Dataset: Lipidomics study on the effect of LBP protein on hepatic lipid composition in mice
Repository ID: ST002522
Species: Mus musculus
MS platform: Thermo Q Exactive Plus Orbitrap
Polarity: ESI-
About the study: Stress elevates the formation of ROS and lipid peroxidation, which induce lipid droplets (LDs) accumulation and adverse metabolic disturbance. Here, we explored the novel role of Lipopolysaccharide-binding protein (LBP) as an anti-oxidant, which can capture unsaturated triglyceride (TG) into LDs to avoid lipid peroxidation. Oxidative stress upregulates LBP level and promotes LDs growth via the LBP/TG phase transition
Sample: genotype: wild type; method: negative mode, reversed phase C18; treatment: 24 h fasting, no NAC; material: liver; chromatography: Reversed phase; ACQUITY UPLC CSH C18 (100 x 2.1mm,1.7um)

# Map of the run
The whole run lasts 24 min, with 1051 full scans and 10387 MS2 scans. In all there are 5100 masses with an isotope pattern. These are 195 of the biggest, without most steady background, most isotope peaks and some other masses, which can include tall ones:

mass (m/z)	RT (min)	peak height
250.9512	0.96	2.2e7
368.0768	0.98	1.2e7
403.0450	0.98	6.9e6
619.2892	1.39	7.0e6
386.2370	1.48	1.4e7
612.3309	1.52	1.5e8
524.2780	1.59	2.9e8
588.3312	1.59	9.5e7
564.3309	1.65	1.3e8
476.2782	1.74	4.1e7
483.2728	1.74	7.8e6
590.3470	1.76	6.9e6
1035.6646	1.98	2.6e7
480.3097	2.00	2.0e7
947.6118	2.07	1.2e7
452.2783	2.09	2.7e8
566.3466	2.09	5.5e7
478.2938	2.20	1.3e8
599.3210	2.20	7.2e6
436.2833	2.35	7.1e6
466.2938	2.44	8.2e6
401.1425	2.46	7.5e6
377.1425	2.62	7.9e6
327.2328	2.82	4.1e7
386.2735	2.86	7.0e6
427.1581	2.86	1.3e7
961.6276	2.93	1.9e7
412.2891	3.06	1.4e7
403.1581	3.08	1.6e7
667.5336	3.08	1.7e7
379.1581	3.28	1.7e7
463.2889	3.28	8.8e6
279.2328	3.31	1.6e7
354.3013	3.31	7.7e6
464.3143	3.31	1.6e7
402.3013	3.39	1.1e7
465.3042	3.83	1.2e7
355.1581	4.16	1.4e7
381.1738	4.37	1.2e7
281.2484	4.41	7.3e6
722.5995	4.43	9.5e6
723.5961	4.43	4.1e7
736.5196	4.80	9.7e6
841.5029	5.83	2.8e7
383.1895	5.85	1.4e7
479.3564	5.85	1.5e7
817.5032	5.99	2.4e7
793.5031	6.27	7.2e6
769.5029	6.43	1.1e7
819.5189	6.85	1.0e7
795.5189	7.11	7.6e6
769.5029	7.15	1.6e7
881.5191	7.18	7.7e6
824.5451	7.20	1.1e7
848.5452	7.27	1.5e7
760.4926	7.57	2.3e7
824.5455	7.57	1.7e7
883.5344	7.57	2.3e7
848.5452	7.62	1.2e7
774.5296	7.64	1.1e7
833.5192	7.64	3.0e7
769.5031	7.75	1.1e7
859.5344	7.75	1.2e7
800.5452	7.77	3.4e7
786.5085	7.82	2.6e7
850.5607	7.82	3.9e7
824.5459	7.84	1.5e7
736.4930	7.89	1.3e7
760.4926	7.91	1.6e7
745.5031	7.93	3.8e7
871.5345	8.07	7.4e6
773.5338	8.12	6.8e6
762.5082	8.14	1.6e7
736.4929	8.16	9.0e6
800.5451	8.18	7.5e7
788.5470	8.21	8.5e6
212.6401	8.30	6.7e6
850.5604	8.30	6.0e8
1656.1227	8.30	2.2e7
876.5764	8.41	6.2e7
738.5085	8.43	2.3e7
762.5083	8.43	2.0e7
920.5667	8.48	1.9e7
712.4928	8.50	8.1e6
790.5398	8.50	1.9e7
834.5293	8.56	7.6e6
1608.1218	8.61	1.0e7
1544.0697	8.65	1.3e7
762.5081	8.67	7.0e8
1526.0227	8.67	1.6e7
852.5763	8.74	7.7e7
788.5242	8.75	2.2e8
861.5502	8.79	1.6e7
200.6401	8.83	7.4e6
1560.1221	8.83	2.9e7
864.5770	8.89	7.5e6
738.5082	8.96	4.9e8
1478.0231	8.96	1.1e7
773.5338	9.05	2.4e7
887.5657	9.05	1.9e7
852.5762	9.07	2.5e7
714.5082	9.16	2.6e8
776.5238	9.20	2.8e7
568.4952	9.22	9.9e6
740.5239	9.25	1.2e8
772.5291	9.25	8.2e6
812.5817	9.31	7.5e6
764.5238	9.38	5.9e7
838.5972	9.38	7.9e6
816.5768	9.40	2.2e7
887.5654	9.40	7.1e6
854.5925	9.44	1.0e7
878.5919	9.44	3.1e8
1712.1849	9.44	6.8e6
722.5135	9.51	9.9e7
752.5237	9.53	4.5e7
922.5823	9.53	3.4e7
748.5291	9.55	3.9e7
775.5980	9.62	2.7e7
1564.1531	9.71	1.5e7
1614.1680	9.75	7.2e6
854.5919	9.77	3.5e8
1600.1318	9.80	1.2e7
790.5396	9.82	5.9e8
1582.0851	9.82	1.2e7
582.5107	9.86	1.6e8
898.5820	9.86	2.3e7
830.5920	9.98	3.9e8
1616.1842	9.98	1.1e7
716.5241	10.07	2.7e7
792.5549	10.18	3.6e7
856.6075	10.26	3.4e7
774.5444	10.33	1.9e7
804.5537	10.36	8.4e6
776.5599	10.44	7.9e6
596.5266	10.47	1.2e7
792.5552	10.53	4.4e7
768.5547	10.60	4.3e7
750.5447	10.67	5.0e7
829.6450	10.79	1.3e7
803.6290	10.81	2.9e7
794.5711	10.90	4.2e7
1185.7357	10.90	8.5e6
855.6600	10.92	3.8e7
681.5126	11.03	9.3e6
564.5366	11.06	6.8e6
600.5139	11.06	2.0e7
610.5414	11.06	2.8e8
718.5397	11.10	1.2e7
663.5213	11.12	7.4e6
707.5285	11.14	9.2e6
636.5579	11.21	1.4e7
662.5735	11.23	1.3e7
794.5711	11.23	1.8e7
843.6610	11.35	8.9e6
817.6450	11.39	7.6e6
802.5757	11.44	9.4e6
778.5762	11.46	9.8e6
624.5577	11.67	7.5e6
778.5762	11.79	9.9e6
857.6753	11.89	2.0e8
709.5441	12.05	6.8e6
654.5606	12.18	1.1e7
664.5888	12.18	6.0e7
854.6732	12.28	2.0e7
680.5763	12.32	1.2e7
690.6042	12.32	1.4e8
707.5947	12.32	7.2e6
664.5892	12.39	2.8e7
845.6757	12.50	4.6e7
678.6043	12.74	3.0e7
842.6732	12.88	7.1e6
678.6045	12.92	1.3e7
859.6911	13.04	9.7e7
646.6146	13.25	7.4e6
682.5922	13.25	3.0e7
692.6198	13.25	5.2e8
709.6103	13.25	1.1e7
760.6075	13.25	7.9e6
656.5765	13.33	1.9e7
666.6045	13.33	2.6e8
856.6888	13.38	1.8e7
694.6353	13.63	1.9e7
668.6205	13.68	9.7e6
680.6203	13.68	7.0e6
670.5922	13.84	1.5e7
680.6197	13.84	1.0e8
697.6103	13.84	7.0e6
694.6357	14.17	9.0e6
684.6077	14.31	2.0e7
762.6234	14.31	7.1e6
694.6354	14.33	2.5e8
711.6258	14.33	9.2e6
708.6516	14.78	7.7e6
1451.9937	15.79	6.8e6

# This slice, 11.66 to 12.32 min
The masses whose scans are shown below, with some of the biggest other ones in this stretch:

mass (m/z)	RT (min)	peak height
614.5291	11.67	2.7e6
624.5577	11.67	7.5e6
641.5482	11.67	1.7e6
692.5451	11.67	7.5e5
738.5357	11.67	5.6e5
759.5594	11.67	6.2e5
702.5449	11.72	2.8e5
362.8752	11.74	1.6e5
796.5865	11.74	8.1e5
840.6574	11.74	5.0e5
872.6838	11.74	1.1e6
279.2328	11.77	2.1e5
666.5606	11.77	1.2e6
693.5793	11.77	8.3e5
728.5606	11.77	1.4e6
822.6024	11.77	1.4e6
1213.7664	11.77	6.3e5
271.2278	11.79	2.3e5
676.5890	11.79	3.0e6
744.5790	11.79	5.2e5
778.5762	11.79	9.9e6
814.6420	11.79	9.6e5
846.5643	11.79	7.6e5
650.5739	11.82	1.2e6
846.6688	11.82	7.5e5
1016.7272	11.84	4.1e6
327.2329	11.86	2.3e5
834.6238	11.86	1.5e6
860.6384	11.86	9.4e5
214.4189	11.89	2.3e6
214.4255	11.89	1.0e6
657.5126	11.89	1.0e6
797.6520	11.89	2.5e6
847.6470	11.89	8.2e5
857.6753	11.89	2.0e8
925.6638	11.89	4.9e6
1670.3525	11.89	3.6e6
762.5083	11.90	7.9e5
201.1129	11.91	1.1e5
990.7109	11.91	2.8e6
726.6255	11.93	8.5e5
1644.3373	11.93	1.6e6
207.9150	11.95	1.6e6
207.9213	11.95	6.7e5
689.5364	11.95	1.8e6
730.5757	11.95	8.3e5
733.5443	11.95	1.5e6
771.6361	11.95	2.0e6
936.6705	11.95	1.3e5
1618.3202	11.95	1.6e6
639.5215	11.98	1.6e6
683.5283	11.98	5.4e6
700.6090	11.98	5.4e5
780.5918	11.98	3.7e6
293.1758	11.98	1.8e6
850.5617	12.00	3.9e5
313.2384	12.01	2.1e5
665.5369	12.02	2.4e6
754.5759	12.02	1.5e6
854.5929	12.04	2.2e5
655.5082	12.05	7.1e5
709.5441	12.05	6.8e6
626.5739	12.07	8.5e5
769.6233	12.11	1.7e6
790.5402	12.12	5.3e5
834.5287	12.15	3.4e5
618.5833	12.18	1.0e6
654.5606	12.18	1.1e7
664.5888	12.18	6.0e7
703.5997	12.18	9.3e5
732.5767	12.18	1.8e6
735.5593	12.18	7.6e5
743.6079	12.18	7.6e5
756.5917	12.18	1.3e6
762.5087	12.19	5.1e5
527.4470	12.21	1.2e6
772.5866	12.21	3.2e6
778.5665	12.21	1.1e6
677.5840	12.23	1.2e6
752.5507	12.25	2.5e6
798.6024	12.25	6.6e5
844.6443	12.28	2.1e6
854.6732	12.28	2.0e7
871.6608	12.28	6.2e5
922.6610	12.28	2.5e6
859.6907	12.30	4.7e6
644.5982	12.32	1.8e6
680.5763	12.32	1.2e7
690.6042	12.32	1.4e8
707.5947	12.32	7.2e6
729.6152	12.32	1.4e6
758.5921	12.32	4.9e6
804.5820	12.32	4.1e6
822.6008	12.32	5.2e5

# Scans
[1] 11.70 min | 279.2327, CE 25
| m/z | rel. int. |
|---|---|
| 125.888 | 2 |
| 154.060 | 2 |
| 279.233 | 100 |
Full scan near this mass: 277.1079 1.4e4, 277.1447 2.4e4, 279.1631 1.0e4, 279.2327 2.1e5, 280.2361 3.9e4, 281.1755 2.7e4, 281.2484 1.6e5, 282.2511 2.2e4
The ion is C18H31O2-. May be an in-source fragment.

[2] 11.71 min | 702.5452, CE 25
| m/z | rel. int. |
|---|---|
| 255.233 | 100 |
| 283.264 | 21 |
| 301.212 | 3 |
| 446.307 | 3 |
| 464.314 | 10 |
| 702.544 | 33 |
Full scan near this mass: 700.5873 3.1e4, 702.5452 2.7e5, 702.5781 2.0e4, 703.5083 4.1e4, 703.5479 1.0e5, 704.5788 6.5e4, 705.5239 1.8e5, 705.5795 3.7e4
C39H77NO7P-; most likely C39H78NO7P as [M-H]-. No structure assigned. Confidence 0.98. Likely class: Glycerophospholipids.
Peak formulas, by exact mass: 255.233 C16H31O2-; 283.264 C18H35O2-; 464.314 C23H47NO6P-; 702.544 C39H77NO7P- (precursor)

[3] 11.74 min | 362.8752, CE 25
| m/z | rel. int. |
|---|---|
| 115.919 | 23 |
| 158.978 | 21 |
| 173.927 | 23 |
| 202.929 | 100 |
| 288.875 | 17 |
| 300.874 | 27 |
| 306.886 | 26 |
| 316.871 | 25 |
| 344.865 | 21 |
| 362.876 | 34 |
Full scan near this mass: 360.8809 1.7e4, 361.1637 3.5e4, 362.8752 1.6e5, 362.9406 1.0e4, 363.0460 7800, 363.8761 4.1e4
Likely inorganic or metal-containing ion. Confidence 0.80.

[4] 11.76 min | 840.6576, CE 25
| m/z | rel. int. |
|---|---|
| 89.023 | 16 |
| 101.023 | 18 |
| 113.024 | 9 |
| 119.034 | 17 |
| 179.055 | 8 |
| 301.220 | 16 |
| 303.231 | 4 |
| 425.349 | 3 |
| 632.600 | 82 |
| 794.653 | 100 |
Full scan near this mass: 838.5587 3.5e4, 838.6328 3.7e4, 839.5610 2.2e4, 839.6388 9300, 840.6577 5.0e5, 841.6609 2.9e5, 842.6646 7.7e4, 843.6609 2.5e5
The ion is C48H90NO10-. Confidence 1.00.
Peak formulas, by exact mass: 89.023 C3H5O3-; 113.024 C5H5O3-; 179.055 C6H11O6-; 632.600 C41H78NO3-; 794.653 C47H88NO8- (loss of CH2O2)

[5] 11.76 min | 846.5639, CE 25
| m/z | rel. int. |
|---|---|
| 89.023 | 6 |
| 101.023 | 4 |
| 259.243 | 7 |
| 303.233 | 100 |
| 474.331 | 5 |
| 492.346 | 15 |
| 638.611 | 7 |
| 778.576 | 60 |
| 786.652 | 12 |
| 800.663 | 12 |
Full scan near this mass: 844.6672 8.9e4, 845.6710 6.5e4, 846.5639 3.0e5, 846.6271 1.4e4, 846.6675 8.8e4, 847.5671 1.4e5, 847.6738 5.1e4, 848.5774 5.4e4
Best ion formula, uncertain: C46H82NNaO9P-. Another ion of the same compound would help confirm this. Confidence 0.53.
Peak formulas, by exact mass: 101.023 C4H5O3-; 259.243 C19H31-; 303.233 C20H31O2-; 778.576 C45H81NO7P- (loss of CHNaO2)

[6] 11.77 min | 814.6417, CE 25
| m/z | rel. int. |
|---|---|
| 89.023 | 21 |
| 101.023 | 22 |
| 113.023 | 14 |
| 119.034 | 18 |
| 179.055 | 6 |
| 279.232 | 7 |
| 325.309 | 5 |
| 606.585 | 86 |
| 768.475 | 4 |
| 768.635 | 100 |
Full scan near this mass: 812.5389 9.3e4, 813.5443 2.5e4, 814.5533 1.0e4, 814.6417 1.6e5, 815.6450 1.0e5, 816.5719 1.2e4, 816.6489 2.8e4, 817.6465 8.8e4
The ion is C46H88NO10-.

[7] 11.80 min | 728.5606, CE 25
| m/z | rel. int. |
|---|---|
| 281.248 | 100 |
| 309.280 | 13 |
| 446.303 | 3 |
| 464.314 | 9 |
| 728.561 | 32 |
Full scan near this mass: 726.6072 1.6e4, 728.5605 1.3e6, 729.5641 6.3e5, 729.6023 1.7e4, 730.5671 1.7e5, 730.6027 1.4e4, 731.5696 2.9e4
C41H79NO7P-; most likely C41H80NO7P as [M-H]-. No structure assigned. Confidence 0.99.
Peak formulas, by exact mass: 281.248 C18H33O2-; 309.280 C20H37O2-; 464.314 C23H47NO6P-; 728.561 C41H79NO7P- (precursor)

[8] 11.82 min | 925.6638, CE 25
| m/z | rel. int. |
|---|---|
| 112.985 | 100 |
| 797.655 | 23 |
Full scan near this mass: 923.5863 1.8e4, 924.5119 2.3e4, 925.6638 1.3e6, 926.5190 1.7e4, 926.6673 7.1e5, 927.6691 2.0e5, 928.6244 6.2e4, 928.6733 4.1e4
The ion is C49H95N2NaO10P-. Another ion of the same compound would help confirm this. Confidence 0.98.
Peak formulas, by exact mass: 112.985 C2H2NaO4-; 797.655 C46H90N2O6P- (loss of C3H5NaO4)

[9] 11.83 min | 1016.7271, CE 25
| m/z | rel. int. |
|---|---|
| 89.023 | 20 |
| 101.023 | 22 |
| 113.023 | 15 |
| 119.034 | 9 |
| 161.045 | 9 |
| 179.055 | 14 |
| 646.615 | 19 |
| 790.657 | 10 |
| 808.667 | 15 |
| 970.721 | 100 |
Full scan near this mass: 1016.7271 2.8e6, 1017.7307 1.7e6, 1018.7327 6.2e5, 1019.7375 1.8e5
The ion is C55H102NO15-. Confidence 0.98.
Peak formulas, by exact mass: 101.023 C4H5O3-; 113.023 C5H5O3-; 119.034 C4H7O4-; 161.045 C6H9O5-; 179.055 C6H11O6-; 646.615 C42H80NO3-; 790.657 C48H88NO7-; 808.667 C48H90NO8-; 970.721 C54H100NO13- (loss of CH2O2)

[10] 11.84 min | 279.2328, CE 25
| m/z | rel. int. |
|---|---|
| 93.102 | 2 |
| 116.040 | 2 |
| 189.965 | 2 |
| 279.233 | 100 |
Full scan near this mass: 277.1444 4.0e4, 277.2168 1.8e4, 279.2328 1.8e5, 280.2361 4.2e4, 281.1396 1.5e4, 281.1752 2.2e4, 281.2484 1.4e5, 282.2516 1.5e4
Best ion formula, uncertain: C18H31O2-. A better scan would help confirm this.

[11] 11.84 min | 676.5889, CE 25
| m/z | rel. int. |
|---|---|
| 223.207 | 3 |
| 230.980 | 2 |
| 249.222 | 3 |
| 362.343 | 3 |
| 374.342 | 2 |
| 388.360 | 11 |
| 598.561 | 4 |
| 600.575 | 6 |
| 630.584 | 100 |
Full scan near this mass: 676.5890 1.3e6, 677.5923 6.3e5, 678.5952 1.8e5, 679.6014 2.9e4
The ion is C42H78NO5-. Confidence 1.00.
Peak formulas, by exact mass: 630.584 C41H76NO3- (loss of CH2O2)

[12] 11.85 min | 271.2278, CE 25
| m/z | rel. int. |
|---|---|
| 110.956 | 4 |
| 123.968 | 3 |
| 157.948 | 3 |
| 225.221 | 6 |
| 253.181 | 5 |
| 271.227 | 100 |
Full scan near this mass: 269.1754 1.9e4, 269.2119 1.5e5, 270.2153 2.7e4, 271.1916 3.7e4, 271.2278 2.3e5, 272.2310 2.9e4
The ion is C16H31O3-.

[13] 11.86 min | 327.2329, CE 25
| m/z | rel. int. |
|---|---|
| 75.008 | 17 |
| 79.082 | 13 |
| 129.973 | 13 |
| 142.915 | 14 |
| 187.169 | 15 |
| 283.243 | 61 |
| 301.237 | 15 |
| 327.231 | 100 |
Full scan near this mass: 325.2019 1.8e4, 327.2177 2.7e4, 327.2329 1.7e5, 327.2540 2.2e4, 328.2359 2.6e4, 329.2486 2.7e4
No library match. Tentative formulas, best first: C22H31O2-, score 0.28. Precursor loses CO2 to 283.243.

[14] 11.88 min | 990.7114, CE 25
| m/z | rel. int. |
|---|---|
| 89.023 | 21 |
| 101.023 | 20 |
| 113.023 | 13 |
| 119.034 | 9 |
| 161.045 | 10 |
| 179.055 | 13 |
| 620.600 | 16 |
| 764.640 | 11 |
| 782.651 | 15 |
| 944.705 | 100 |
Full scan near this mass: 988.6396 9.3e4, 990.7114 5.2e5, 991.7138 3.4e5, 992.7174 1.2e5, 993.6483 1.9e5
The ion is C53H100NO15-. Confidence 0.97.
Peak formulas, by exact mass: 101.023 C4H5O3-; 119.034 C4H7O4-; 161.045 C6H9O5-; 179.055 C6H11O6-; 764.640 C46H86NO7-; 782.651 C46H88NO8-; 944.705 C52H98NO13- (loss of CH2O2)

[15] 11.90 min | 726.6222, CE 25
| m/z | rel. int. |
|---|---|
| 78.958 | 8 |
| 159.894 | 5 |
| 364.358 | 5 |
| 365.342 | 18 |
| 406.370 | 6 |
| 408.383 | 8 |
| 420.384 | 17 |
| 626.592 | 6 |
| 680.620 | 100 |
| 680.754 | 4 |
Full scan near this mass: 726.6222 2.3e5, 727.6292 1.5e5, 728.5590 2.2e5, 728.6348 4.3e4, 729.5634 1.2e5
C43H84NO7-; most likely C42H83NO5 as [M+HCOO]-. No structure assigned. Confidence 0.98.
Peak formulas, by exact mass: 364.358 C24H46NO-; 365.342 C24H45O2-; 420.384 C27H50NO2-; 680.620 C42H82NO5- (loss of CH2O2)

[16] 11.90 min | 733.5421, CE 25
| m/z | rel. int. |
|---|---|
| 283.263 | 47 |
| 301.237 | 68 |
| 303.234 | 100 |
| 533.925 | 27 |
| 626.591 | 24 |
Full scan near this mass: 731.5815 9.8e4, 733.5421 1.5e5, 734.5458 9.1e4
Best ion formula, uncertain: C47H73O6-. Confidence 0.68.
Peak formulas, by exact mass: 301.237 C17H33O4-; 303.234 C20H31O2-

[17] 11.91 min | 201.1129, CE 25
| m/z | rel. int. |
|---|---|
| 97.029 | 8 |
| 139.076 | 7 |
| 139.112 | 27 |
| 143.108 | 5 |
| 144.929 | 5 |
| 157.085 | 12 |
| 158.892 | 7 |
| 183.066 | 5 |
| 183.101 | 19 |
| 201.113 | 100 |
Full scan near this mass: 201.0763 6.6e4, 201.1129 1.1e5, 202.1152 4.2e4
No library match. Formula: undetermined. Precursor loses H2O to 183.101.

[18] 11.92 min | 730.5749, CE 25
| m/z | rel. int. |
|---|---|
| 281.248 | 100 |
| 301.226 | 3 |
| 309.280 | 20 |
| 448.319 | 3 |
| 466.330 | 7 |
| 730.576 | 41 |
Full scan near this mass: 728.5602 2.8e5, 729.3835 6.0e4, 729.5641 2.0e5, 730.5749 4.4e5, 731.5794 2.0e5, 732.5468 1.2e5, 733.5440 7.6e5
C41H81NO7P-; most likely C41H82NO7P as [M-H]-. No structure assigned. Confidence 0.99.
Peak formulas, by exact mass: 281.248 C18H33O2-; 309.280 C20H37O2-; 466.330 C23H49NO6P-; 730.576 C41H81NO7P- (precursor)

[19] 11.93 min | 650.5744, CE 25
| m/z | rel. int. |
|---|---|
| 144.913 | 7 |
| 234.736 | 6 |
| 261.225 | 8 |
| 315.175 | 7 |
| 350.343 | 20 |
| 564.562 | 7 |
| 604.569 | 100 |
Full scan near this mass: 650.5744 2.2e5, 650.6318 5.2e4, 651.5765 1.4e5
The ion is C40H76NO5-.

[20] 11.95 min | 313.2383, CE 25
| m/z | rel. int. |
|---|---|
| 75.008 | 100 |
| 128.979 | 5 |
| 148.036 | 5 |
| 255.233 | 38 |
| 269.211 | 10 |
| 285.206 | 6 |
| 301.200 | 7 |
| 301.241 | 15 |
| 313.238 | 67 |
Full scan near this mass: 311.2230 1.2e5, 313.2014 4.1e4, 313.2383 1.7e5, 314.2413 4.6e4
C18H33O4-; most likely C18H34O4 as [M-H]-. No structure assigned.

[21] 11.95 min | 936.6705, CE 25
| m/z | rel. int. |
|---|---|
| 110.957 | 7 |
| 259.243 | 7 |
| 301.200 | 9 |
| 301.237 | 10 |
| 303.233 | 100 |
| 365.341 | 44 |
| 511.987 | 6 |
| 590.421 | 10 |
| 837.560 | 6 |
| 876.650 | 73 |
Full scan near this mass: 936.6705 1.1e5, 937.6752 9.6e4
[M+HCOO]- of PC 20:4_24:1, C52H94NO8P (rule-based lipid annotation). Double-bond positions are not determined.
Peak formulas, by exact mass: 259.243 C19H31-; 303.233 C20H31O2-; 876.650 C51H91NO8P- (loss of C2H4O2)

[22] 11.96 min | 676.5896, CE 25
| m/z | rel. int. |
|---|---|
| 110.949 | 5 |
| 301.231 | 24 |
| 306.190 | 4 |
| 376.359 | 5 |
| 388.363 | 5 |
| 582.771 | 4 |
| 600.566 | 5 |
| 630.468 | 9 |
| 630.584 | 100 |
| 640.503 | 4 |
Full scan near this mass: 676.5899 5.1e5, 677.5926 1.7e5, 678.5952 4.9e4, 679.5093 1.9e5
The ion is C42H78NO5-. A better scan would help confirm this. Confidence 0.96.
Peak formulas, by exact mass: 376.359 C25H46NO-; 630.584 C41H76NO3- (loss of CH2O2)

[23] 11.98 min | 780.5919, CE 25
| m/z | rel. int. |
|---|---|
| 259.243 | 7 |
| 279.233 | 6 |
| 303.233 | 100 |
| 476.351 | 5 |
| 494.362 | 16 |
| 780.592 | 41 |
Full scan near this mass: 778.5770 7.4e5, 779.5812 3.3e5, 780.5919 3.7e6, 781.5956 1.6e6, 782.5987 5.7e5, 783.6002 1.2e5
C45H83NO7P-; most likely C45H84NO7P as [M-H]-. No structure assigned. Confidence 0.99.
Peak formulas, by exact mass: 259.243 C19H31-; 279.233 C18H31O2-; 303.233 C20H31O2-; 476.351 C25H51NO5P-; 494.362 C25H53NO6P-; 780.592 C45H83NO7P- (precursor)

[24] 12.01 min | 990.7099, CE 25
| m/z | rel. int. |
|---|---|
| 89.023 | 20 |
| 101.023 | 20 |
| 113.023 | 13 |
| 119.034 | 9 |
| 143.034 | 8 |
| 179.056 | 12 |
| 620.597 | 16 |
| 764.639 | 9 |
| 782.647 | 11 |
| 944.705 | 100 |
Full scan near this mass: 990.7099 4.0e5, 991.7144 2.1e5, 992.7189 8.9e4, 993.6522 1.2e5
The ion is C53H100NO15-. Confidence 0.97.
Peak formulas, by exact mass: 113.023 C5H5O3-; 143.034 C6H7O4-; 179.056 C6H11O6-; 620.597 C40H78NO3-; 764.639 C46H86NO7-; 944.705 C52H98NO13- (loss of CH2O2)

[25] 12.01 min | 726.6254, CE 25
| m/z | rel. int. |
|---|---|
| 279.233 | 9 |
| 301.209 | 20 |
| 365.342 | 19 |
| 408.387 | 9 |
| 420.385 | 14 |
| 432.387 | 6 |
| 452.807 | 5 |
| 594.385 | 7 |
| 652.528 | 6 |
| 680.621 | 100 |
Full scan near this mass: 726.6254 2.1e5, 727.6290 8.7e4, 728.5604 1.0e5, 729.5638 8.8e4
The ion is C43H84NO7-. Confidence 1.00.
Peak formulas, by exact mass: 279.233 C18H31O2-; 365.342 C24H45O2-; 420.385 C27H50NO2-; 680.621 C42H82NO5- (loss of CH2O2)

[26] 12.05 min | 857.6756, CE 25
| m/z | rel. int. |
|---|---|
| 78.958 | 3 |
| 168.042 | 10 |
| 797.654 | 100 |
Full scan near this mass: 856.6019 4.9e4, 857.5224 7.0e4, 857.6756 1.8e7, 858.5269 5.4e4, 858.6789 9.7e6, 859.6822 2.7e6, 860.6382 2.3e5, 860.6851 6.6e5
Lipid SM 42:2;O2 (C47H93N2O6P, [M+HCOO]-); chains and positions are not fixed. Confidence 1.00.
Peak formulas, by exact mass: 168.042 C4H11NO4P-; 797.654 C46H90N2O6P- (loss of C2H4O2)

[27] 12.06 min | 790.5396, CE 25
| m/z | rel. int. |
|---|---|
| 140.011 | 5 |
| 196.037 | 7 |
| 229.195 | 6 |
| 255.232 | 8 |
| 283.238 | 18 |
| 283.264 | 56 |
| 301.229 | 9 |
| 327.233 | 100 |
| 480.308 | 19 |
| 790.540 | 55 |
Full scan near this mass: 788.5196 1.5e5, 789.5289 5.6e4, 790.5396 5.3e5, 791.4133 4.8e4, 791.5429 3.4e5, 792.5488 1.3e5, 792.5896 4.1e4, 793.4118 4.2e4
[M-H]- of PE 18:0_22:6, C45H78NO8P (rule-based lipid annotation).
Peak formulas, by exact mass: 140.011 C2H7NO4P-; 229.195 C17H25-; 255.232 C16H31O2-; 283.264 C18H35O2-; 327.233 C22H31O2-; 480.308 C23H47NO7P-; 790.540 C45H77NO8P- (precursor)

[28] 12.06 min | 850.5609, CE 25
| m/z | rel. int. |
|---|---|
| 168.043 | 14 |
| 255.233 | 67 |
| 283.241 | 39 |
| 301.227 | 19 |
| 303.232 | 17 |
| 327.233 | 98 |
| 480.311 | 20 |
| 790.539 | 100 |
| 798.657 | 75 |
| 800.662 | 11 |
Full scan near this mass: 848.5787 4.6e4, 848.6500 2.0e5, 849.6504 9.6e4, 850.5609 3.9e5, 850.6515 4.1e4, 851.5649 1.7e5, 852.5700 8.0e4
The fragments point to phosphatidylcholine: PC 16:0_22:6, C46H80NO8P, [M+HCOO]-.
Peak formulas, by exact mass: 168.043 C4H11NO4P-; 255.233 C16H31O2-; 303.232 C20H31O2-; 327.233 C22H31O2-; 790.539 C45H77NO8P- (loss of C2H4O2)

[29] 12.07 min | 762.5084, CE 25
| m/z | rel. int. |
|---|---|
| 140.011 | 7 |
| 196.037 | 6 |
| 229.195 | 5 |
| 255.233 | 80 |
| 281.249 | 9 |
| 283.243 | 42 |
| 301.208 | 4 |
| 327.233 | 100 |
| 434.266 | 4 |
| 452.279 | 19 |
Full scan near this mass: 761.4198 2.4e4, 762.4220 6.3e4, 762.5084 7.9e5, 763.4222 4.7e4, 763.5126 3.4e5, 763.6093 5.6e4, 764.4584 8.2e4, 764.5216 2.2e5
The fragments point to phosphatidylethanolamine: PE 16:0_22:6, C43H74NO8P, [M-H]-.
Peak formulas, by exact mass: 140.011 C2H7NO4P-; 196.037 C5H11NO5P-; 229.195 C17H25-; 255.233 C16H31O2-; 281.249 C18H33O2-; 283.243 C21H31-; 327.233 C22H31O2-

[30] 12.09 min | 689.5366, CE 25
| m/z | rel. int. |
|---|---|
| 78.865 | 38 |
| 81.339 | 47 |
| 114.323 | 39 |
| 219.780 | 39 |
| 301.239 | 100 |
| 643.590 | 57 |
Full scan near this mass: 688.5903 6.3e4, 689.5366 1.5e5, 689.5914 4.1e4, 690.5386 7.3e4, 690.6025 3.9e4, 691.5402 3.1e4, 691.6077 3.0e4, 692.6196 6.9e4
Best ion formula, uncertain: C42H73O7-. Much of the strong signal is not assigned to this ion.

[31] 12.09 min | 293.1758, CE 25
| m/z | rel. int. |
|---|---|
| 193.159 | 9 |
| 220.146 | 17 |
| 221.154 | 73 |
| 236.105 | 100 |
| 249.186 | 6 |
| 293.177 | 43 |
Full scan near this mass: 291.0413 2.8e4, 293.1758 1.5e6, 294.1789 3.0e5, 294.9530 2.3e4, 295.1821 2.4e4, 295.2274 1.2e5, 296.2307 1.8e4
The ion is C17H25O4-. Confidence 1.00.
Peak formulas, by exact mass: 193.159 C13H21O- (loss of C4H4O3); 220.146 C14H20O2-•; 221.154 C14H21O2- (loss of C3H4O2); 236.105 C13H16O4-•; 249.186 C16H25O2- (loss of CO2); 293.177 C17H25O4- (precursor)

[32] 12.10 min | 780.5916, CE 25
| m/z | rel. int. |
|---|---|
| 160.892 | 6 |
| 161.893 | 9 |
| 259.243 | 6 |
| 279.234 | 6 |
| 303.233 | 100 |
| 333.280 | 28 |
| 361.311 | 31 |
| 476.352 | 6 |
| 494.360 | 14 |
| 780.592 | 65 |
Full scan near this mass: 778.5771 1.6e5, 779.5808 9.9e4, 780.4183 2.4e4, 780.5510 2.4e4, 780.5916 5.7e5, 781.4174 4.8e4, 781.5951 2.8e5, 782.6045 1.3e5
C45H83NO7P-; most likely C45H84NO7P as [M-H]-. No structure assigned. Confidence 0.99.
Peak formulas, by exact mass: 259.243 C19H31-; 279.234 C18H31O2-; 303.233 C20H31O2-; 333.280 C22H37O2-; 361.311 C24H41O2-; 476.352 C25H51NO5P-; 494.360 C25H53NO6P-; 780.592 C45H83NO7P- (precursor)

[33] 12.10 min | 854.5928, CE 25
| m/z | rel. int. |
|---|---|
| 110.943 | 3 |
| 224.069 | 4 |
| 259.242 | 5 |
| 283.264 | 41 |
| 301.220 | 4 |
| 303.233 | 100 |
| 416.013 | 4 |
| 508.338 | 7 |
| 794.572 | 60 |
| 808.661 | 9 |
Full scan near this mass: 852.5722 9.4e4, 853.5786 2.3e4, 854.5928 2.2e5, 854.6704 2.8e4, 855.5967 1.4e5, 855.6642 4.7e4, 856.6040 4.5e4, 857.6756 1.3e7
The fragments point to phosphatidylcholine: PC 18:0_20:4, C46H84NO8P, [M+HCOO]-.
Peak formulas, by exact mass: 259.242 C19H31-; 283.264 C18H35O2-; 303.233 C20H31O2-; 794.572 C45H81NO8P- (loss of C2H4O2)

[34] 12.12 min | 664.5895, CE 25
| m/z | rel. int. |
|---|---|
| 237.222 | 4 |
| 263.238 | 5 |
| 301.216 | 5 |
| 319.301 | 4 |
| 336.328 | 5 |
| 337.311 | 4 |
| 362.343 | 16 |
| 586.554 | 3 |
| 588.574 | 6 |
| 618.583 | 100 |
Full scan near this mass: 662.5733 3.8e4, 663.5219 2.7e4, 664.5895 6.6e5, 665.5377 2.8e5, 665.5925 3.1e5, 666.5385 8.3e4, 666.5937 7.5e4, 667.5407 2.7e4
The ion is C41H78NO5-. Confidence 1.00.
Peak formulas, by exact mass: 237.222 C16H29O-; 263.238 C18H31O-; 301.216 C20H29O2-; 337.311 C22H41O2-; 362.343 C24H44NO-; 618.583 C40H76NO3- (loss of CH2O2)

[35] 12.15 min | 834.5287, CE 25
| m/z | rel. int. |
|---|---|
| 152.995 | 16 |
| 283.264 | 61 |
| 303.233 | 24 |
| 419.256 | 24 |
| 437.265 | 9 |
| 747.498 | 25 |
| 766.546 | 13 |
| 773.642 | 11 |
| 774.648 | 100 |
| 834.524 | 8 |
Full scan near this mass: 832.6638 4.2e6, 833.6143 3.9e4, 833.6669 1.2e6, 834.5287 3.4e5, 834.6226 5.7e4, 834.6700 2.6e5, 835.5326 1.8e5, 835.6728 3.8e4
Fragments are those of a phosphatidylserine. Mass fits PS 40:6, C46H78NO10P, as [M-H]-.
Peak formulas, by exact mass: 152.995 C3H6O5P-; 283.264 C18H35O2-; 303.233 C20H31O2-; 419.256 C21H40O6P-; 747.498 C43H72O8P- (loss of C3H5NO2); 834.524 C46H77NO10P- (precursor)

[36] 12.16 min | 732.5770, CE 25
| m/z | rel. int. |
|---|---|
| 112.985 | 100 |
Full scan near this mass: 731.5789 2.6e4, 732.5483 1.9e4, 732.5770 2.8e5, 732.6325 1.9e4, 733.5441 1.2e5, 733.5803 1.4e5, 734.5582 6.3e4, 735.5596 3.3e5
Appears at about the same time as scan 34, and the two masses fit one molecule, C40H77NO3, as [M+HCOO]- there and [M+HCOO+HCOONa]- here. That would make the ion C42H79NNaO7-.
Peak formulas, by exact mass: 112.985 C2H2NaO4-

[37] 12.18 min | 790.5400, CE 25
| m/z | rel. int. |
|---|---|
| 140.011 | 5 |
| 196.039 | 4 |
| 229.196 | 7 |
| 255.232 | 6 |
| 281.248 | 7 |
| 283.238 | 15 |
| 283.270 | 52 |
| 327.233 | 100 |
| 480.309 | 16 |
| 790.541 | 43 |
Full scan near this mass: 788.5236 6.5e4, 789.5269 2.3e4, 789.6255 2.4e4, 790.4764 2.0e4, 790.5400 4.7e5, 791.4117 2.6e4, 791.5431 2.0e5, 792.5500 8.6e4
C45H77NO8P-; most likely C45H78NO8P as [M-H]-. No structure assigned. Confidence 0.99.
Peak formulas, by exact mass: 140.011 C2H7NO4P-; 229.196 C17H25-; 255.232 C16H31O2-; 281.248 C18H33O2-; 327.233 C22H31O2-; 480.309 C23H47NO7P-; 790.541 C45H77NO8P- (precursor)

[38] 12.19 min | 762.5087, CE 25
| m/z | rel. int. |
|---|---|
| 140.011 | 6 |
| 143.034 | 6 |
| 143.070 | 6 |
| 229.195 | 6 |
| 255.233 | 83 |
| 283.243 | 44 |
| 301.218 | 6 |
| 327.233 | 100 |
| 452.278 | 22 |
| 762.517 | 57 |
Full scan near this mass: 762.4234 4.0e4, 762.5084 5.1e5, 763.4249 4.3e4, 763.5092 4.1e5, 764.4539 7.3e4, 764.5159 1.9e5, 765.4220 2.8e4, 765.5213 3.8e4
Level 3: PE 16:0_22:6 | C43H74NO8P | [M-H]-. Chain lengths come from the fragments; sn-positions and double-bond positions are open.
Peak formulas, by exact mass: 143.034 C6H7O4-; 143.070 C7H11O3-; 229.195 C17H25-; 255.233 C16H31O2-; 283.243 C21H31-; 327.233 C22H31O2-; 452.278 C21H43NO7P-

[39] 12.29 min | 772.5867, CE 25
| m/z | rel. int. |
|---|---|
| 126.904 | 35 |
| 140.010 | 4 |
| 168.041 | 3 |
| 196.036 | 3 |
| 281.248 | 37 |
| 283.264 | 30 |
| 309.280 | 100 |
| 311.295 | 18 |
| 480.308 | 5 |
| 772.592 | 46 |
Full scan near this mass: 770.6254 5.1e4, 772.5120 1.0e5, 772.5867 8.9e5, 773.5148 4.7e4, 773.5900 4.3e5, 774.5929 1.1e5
C43H83NO8P-; most likely C43H84NO8P as [M-H]-. No structure assigned. Confidence 0.95. Likely class: Glycerophospholipids.
Peak formulas, by exact mass: 281.248 C18H33O2-; 283.264 C18H35O2-; 309.280 C20H37O2-; 311.295 C20H39O2-; 480.308 C23H47NO7P-; 772.592 C43H83NO8P- (precursor)

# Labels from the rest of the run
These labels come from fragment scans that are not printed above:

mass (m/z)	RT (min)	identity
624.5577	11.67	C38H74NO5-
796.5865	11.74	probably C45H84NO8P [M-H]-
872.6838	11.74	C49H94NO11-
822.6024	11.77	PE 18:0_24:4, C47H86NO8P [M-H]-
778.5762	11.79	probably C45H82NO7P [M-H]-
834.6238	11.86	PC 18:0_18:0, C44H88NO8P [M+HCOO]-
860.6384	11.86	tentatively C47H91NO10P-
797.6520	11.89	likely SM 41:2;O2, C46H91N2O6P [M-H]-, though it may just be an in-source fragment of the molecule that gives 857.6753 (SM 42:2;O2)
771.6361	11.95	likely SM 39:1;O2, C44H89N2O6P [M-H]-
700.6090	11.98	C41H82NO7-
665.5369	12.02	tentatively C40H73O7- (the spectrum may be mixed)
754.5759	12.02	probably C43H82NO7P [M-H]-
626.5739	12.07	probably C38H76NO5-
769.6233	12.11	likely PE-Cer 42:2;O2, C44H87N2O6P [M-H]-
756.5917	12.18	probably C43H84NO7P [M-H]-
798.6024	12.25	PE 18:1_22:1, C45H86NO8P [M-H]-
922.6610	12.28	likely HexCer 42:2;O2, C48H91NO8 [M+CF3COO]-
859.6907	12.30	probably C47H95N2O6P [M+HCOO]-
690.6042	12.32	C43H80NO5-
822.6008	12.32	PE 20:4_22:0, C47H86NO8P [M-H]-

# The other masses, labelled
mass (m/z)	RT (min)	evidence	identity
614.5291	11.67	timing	probably [M+Cl]- of the molecule that gives 624.5577 (C37H73NO3)
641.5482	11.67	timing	probably [M+NO3]- of the molecule that gives 624.5577 (C37H73NO3)
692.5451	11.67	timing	probably [M+HCOO+HCOONa]- of the molecule that gives 624.5577 (C37H73NO3)
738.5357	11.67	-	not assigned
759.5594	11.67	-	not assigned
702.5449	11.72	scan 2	probably C39H78NO7P [M-H]-
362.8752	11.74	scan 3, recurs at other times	probably an inorganic or metal-containing ion (perhaps background, or a peak's tail)
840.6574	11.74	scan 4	C48H90NO10-
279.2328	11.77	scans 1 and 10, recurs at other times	probably C18H31O2- (perhaps background, or a peak's tail)
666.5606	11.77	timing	probably [M+Cl]- of the molecule that gives 676.5890 (C41H77NO3)
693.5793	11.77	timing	probably [M+NO3]- of the molecule that gives 676.5890 (C41H77NO3)
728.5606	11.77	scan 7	probably C41H80NO7P [M-H]-
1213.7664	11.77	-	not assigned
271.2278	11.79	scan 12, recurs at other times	probably C16H31O3- (perhaps background, or a peak's tail)
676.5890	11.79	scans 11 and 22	C42H78NO5-, which with 666.5606, 693.5793 and 744.5790 fits [M+HCOO]- of C41H77NO3
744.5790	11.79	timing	probably [M+HCOO+HCOONa]- of the molecule that gives 676.5890 (C41H77NO3)
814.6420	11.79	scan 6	probably C46H88NO10-
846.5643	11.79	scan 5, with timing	probably [M-H+HCOONa]- of the molecule that gives 778.5762 (C45H82NO7P)
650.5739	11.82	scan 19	probably C40H76NO5-
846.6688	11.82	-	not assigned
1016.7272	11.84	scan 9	C55H102NO15-
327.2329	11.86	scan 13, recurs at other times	not assigned (perhaps background, or a peak's tail)
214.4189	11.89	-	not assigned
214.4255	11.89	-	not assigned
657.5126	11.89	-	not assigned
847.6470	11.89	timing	probably [M+Cl]- of the molecule that gives 857.6753 (SM 42:2;O2)
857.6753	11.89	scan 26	SM 42:2;O2, C47H93N2O6P [M+HCOO]-
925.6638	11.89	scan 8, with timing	probably [M+HCOO+HCOONa]- of the molecule that gives 857.6753 (SM 42:2;O2)
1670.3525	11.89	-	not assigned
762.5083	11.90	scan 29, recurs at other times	PE 16:0_22:6, C43H74NO8P [M-H]- (perhaps background, or a peak's tail)
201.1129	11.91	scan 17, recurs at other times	not assigned (perhaps background, or a peak's tail)
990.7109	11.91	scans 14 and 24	C53H100NO15-
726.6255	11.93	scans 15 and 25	probably C42H83NO5 [M+HCOO]-
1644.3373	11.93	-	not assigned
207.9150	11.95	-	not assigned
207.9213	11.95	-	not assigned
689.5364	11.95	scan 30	tentatively C42H73O7- (the spectrum may be mixed)
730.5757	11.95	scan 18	probably C41H82NO7P [M-H]-
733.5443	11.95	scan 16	tentatively C47H73O6-
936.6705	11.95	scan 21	PC 20:4_24:1, C52H94NO8P [M+HCOO]-
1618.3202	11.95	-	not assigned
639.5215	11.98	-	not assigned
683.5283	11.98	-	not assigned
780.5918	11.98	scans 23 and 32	probably C45H84NO7P [M-H]-
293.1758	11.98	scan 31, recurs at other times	C17H25O4- (perhaps background, or a peak's tail)
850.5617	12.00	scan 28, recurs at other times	PC 16:0_22:6, C46H80NO8P [M+HCOO]- (perhaps background, or a peak's tail)
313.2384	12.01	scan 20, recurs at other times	probably C18H34O4 [M-H]- (perhaps background, or a peak's tail)
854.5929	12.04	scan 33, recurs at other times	PC 18:0_20:4, C46H84NO8P [M+HCOO]- (perhaps background, or a peak's tail)
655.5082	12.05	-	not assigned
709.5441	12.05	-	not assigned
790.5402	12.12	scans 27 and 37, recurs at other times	PE 18:0_22:6, C45H78NO8P [M-H]- (perhaps background, or a peak's tail)
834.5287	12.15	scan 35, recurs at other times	PS 40:6, C46H78NO10P [M-H]- (perhaps background, or a peak's tail)
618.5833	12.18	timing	probably [M-H]- of the molecule that gives 664.5888 (C40H77NO3)
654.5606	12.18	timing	probably [M+Cl]- of the molecule that gives 664.5888 (C40H77NO3)
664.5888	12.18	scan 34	C41H78NO5-, which with 618.5833, 654.5606 and 732.5767 fits [M+HCOO]- of C40H77NO3
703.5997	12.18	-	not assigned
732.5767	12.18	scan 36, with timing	probably [M+HCOO+HCOONa]- of the molecule that gives 664.5888 (C40H77NO3)
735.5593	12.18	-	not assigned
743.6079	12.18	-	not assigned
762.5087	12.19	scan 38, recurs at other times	PE 16:0_22:6, C43H74NO8P [M-H]- (perhaps background, or a peak's tail)
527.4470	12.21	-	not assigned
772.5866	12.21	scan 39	probably C43H84NO8P [M-H]-
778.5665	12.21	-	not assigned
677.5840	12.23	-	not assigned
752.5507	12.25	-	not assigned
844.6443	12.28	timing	probably [M+Cl]- of the molecule that gives 922.6610 (likely HexCer 42:2;O2)
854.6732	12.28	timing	probably [M+HCOO]- of the molecule that gives 922.6610 (likely HexCer 42:2;O2)
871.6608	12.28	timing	probably [M+NO3]- of the molecule that gives 922.6610 (likely HexCer 42:2;O2)
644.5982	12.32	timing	probably [M-H]- of the molecule that gives 690.6042 (C42H79NO3)
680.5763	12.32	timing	probably [M+Cl]- of the molecule that gives 690.6042 (C42H79NO3)
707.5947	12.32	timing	probably [M+NO3]- of the molecule that gives 690.6042 (C42H79NO3)
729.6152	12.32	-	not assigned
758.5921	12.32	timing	probably [M+HCOO+HCOONa]- of the molecule that gives 690.6042 (C42H79NO3)
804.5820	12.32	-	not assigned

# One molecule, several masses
- At 11.67 min, 4 masses probably come from one molecule, C37H73NO3: 624.5577 [M+HCOO]-, 614.5291 [M+Cl]-, 641.5482 [M+NO3]- and 692.5451 [M+HCOO+HCOONa]-.
- At 11.79 min, 2 masses probably come from one molecule, C45H82NO7P: 778.5762 [M-H]- and 846.5643 [M-H+HCOONa]-.
- At 11.79 min, 4 masses probably come from one molecule, C41H77NO3: 676.5890 [M+HCOO]-, 666.5606 [M+Cl]-, 693.5793 [M+NO3]- and 744.5790 [M+HCOO+HCOONa]-.
- At 11.89 min, 3 masses probably come from one molecule, SM 42:2;O2 (C47H93N2O6P): 857.6753 [M+HCOO]-, 847.6470 [M+Cl]- and 925.6638 [M+HCOO+HCOONa]-.
- At 12.18 min, 4 masses probably come from one molecule, C40H77NO3: 664.5888 [M+HCOO]-, 618.5833 [M-H]-, 654.5606 [M+Cl]- and 732.5767 [M+HCOO+HCOONa]-.
- At 12.28 min, 4 masses probably come from one molecule, likely HexCer 42:2;O2 (C48H91NO8): 922.6610 [M+CF3COO]-, 854.6732 [M+HCOO]-, 844.6443 [M+Cl]- and 871.6608 [M+NO3]-.
- At 12.32 min, 5 masses probably come from one molecule, C42H79NO3: 690.6042 [M+HCOO]-, 644.5982 [M-H]-, 680.5763 [M+Cl]-, 707.5947 [M+NO3]- and 758.5921 [M+HCOO+HCOONa]-.